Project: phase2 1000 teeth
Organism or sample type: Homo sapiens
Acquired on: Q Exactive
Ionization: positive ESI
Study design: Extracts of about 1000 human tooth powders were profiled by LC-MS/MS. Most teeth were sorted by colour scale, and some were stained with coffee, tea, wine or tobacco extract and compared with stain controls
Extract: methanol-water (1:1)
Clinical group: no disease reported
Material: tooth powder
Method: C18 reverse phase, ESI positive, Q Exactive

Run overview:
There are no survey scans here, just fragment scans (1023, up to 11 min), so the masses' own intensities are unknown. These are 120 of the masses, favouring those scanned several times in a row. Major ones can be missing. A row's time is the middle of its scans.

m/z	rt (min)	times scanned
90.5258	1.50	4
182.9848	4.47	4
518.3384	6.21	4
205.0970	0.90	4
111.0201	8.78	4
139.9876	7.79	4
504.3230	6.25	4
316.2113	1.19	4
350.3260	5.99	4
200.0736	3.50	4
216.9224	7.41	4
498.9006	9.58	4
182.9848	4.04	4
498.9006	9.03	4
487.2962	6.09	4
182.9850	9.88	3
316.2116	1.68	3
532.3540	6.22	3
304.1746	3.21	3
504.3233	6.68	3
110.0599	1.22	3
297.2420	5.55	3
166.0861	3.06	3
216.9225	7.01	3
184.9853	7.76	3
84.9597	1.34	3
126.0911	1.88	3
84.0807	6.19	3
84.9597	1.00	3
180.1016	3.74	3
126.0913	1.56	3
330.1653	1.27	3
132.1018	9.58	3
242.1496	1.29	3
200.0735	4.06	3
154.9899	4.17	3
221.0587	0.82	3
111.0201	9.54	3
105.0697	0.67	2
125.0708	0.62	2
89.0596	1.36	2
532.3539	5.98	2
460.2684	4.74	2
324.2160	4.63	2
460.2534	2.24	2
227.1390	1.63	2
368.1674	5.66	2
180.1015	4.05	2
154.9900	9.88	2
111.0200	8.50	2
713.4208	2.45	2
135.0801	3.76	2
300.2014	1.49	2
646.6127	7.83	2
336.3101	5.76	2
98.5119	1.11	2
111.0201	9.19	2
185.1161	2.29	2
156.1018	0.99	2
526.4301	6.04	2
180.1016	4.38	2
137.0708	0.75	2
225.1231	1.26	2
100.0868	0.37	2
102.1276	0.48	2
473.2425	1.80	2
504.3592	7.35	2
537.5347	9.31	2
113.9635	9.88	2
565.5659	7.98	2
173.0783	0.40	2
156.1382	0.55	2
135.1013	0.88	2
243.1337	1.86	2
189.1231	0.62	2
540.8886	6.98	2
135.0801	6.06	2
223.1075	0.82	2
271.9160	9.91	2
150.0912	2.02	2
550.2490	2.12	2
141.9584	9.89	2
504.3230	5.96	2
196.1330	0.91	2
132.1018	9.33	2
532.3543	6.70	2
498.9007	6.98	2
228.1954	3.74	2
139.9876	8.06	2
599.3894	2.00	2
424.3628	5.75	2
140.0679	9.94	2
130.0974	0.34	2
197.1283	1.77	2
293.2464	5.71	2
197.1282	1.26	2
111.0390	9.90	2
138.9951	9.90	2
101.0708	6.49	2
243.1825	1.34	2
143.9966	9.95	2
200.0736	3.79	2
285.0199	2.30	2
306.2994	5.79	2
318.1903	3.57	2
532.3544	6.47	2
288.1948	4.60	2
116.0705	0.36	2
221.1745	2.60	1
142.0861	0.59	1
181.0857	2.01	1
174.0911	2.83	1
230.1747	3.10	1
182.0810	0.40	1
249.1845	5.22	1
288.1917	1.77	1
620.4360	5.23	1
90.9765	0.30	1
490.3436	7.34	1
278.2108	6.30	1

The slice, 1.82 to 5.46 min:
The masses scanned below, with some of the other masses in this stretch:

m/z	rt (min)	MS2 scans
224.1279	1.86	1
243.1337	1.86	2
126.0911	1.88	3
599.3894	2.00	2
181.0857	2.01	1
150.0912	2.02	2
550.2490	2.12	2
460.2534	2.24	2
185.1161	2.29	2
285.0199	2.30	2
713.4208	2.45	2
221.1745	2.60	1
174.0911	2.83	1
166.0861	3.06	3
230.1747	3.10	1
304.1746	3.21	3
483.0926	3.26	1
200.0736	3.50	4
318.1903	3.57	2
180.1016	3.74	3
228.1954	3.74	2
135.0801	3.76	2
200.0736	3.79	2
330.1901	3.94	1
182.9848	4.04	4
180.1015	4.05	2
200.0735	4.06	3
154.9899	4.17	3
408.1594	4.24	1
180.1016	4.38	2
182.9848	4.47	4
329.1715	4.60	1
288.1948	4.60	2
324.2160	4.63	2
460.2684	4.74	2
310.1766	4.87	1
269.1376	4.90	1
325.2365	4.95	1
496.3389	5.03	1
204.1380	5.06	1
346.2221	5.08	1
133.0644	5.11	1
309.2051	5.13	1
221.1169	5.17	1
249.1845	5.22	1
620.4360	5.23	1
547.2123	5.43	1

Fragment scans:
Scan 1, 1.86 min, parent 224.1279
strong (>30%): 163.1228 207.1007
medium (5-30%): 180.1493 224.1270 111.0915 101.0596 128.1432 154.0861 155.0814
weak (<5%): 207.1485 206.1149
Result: Ion formula C12H18NO3+; adduct and structure open. This scan alone may not settle the call. Some main peaks are unassigned, so the spectrum may be mixed.

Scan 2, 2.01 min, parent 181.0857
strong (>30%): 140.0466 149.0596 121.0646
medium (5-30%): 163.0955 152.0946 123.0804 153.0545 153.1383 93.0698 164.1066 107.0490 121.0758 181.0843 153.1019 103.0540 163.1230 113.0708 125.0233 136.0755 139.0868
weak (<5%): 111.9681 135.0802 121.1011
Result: Likely formula C10H12O3 ([M+H]+, ion C10H13O3+).
Fragment ions: 93.0698 = C7H9+ (C3H4O3 lost); 103.0540 = C8H7+ (C2H6O3 lost); 107.0490 = C7H7O+ (C3H6O2 lost); 121.0646 = C8H9O+ (C2H4O2 lost); 123.0804 = C8H11O+ (C2H2O2 lost); 125.0233 = C6H5O3+ (C4H8 lost); 135.0802 = C9H11O+ (CH2O2 lost); 140.0466 = C7H8O3+•; 149.0596 = C9H9O2+ (CH4O lost); 153.0545 = C8H9O3+ (C2H4 lost); 181.0843 = precursor
Structure candidates for C10H12O3 [M+H]+, most likely first: 0.28 C=CCc1cc(O)c(O)c(OC)c1; 0.72 none of these

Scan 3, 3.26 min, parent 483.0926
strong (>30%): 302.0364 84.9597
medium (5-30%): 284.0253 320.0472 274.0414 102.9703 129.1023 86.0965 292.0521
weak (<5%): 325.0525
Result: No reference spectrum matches. No confident formula. Low-mass fragments fit 129.1023 C6H13N2O+, 86.0965 C5H12N+.

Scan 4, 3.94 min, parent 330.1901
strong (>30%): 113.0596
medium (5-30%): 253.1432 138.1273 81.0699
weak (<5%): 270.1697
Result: Best ion formula, uncertain: C16H28NO6+. Another ion of the same compound would help confirm this.
Fragment ions: 81.0699 = C6H9+; 113.0596 = C6H9O2+; 138.1273 = C9H16N+; 253.1432 = C14H21O4+ (C2H7NO2 lost); 270.1697 = C14H24NO4+ (C2H4O2 lost)

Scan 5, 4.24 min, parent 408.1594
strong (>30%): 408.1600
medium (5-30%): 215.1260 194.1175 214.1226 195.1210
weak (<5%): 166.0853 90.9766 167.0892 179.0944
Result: Best ion formula, uncertain: C22H27NNaO3S+. Another ion of the same compound would help confirm this.
Fragment ions: 166.0853 = C9H12NO2+; 194.1175 = C11H16NO2+; 195.1210 = C12H19S+; 408.1600 = precursor

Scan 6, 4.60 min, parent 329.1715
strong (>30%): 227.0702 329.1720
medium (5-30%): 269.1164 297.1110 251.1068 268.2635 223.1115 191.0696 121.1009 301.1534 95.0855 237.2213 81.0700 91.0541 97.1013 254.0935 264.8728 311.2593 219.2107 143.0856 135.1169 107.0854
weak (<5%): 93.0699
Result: Best ion formula, uncertain: C18H26NaO4+. Another ion of the same compound would help confirm this.

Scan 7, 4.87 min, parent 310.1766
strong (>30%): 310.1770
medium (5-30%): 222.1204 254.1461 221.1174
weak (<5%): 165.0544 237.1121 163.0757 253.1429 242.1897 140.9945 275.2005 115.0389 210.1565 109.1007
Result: Best ion formula, uncertain: C18H25NNaO2+. Another ion of the same compound would help confirm this.

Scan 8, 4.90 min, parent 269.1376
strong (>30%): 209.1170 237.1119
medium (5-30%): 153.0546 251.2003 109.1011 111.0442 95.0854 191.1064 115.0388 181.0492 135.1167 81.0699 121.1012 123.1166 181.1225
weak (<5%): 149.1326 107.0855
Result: Ion formula C14H21O5+; adduct and structure open.
Fragment ions: 81.0699 = C6H9+; 95.0854 = C7H11+; 107.0855 = C8H11+; 109.1011 = C8H13+; 111.0442 = C6H7O2+; 115.0388 = C5H7O3+; 121.1012 = C9H13+; 123.1166 = C9H15+; 135.1167 = C10H15+; 149.1326 = C11H17+; 153.0546 = C8H9O3+; 181.0492 = C9H9O4+ (C5H12O lost); 181.1225 = C11H17O2+ (C3H4O3 lost); 191.1064 = C12H15O2+ (C2H6O3 lost); 209.1170 = C12H17O3+ (C2H4O2 lost); 237.1119 = C13H17O4+ (CH4O lost)

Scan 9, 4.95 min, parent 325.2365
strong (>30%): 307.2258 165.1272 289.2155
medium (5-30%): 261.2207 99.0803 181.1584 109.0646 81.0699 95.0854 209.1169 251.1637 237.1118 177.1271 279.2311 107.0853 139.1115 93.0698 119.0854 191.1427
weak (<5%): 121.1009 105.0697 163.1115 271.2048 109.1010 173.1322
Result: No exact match. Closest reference: FA 18:2;O ([M+H]+ 297.2424), shifted by +27.9949 (+CO). That gives C19H32O4 ([M+H]+). The link is tentative.
Fragment ions: 81.0699 = C6H9+; 93.0698 = C7H9+; 95.0854 = C7H11+; 99.0803 = C6H11O+; 105.0697 = C8H9+; 107.0853 = C8H11+; 109.0646 = C7H9O+; 109.1010 = C8H13+; 119.0854 = C9H11+; 121.1009 = C9H13+; 139.1115 = C9H15O+; 163.1115 = C11H15O+; 165.1272 = C11H17O+; 173.1322 = C13H17+; 177.1271 = C12H17O+; 181.1584 = C12H21O+; 191.1427 = C13H19O+; 251.1637 = C15H23O3+ (C4H10O lost); 261.2207 = C18H29O+ (CH2O2 + H2O lost); 271.2048 = C19H27O+ (3 H2O lost); 279.2311 = C18H31O2+ (CH2O2 lost); 289.2155 = C19H29O2+ (2 H2O lost); 307.2258 = C19H31O3+ (H2O lost)

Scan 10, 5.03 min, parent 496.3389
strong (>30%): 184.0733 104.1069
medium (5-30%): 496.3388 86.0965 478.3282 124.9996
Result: lysophosphatidylcholine; LPC 16:0; C24H50NO7P; [M+H]+. The spectrum gives chain length, not branching or attachment site.
Fragment ions: 86.0965 = C5H12N+; 104.1069 = C5H14NO+; 124.9996 = C2H6O4P+; 184.0733 = C5H15NO4P+; 478.3282 = C24H49NO6P+ (H2O lost); 496.3388 = precursor

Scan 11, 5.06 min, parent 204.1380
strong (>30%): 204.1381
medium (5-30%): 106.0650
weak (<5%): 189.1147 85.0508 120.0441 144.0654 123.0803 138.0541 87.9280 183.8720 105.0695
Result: Ion formula C13H18NO+; adduct and structure open.
Fragment ions: 105.0695 = C8H9+ (C5H9NO lost); 106.0650 = C7H8N+ (C6H10O lost); 120.0441 = C7H6NO+ (C6H12 lost); 123.0803 = C8H11O+ (C5H7N lost); 189.1147 = C12H15NO+•; 204.1381 = precursor

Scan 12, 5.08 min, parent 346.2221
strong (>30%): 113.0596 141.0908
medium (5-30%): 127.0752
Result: Best ion formula, uncertain: C17H32NO6+.
Fragment ions: 113.0596 = C6H9O2+; 127.0752 = C7H11O2+; 141.0908 = C8H13O2+

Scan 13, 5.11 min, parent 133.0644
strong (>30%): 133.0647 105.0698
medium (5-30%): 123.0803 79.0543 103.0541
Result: Ion formula C9H9O+; adduct and structure open.
Fragment ions: 79.0543 = C6H7+ (C3H2O lost); 103.0541 = C8H7+ (CH2O lost); 105.0698 = C8H9+ (CO lost); 133.0647 = precursor

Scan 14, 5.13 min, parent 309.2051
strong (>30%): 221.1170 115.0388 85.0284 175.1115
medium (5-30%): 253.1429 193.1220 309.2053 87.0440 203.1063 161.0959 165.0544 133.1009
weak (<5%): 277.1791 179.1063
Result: Ion formula C18H29O4+; adduct and structure open.
Fragment ions: 85.0284 = C4H5O2+; 87.0440 = C4H7O2+; 115.0388 = C5H7O3+; 133.1009 = C10H13+; 161.0959 = C11H13O+; 165.0544 = C9H9O3+; 175.1115 = C12H15O+; 179.1063 = C11H15O2+; 193.1220 = C12H17O2+; 221.1170 = C13H17O3+ (C5H12O lost); 253.1429 = C14H21O4+ (C4H8 lost); 277.1791 = C17H25O3+ (CH4O lost); 309.2053 = precursor

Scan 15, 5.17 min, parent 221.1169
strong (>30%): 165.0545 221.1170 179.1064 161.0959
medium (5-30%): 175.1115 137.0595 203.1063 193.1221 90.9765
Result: Ion formula C13H17O3+; adduct and structure open.
Fragment ions: 137.0595 = C8H9O2+ (C5H8O lost); 161.0959 = C11H13O+ (C2H4O2 lost); 165.0545 = C9H9O3+ (C4H8 lost); 175.1115 = C12H15O+ (CH2O2 lost); 179.1064 = C11H15O2+ (C2H2O lost); 193.1221 = C12H17O2+ (CO lost); 203.1063 = C13H15O2+ (H2O lost); 221.1170 = precursor

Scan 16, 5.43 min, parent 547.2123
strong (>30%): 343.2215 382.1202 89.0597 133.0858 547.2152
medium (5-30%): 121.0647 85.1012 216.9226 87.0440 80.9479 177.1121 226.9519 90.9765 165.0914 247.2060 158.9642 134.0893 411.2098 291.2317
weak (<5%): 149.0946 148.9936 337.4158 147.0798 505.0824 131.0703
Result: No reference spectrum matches. No confident formula. Low-mass fragments fit 165.0914 C10H13O2+, 133.0858 C6H13O3+, 121.0647 C8H9O+, 89.0597 C4H9O2+, 87.0440 C4H7O2+, 85.1012 C6H13+. Often a marker: 133.0858 (polyethylene glycol unit), 89.0597 (polyethylene glycol unit); isomers are possible.

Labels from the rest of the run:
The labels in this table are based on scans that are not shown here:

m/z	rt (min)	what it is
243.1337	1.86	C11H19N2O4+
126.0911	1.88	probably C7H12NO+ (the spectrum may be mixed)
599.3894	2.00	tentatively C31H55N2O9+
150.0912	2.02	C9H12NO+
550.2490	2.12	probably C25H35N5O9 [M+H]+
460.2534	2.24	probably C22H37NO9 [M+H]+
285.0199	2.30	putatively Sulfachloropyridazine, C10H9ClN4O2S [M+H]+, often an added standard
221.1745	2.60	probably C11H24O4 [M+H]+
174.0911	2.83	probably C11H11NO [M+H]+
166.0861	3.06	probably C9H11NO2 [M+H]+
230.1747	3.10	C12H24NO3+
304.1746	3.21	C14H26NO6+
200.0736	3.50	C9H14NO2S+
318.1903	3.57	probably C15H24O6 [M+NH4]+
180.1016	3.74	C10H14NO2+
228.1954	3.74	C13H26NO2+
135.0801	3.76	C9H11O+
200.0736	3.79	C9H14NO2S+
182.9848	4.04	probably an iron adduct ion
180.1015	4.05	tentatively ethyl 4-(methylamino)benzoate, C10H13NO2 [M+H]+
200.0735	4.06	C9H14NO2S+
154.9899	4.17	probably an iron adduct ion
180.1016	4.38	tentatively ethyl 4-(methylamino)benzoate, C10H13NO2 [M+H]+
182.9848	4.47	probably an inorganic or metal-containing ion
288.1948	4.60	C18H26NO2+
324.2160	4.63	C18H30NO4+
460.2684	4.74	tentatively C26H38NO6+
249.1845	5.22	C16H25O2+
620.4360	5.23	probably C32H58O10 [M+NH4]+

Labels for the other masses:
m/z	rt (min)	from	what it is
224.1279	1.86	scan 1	probably C12H18NO3+ (the spectrum may be mixed)
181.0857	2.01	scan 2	probably C10H12O3 [M+H]+
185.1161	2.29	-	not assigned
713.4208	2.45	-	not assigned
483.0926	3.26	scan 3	not assigned
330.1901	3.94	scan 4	tentatively C16H28NO6+
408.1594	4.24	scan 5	tentatively C22H27NNaO3S+
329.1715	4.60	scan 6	tentatively C18H26NaO4+
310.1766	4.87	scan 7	tentatively C18H25NNaO2+
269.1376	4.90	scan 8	C14H21O5+
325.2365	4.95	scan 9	probably C19H32O4 [M+H]+
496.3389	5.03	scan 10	LPC 16:0, C24H50NO7P [M+H]+
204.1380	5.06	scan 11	C13H18NO+
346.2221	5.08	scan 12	tentatively C17H32NO6+
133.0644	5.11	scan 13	C9H9O+
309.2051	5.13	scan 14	C18H29O4+
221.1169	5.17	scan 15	C13H17O3+
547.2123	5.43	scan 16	not assigned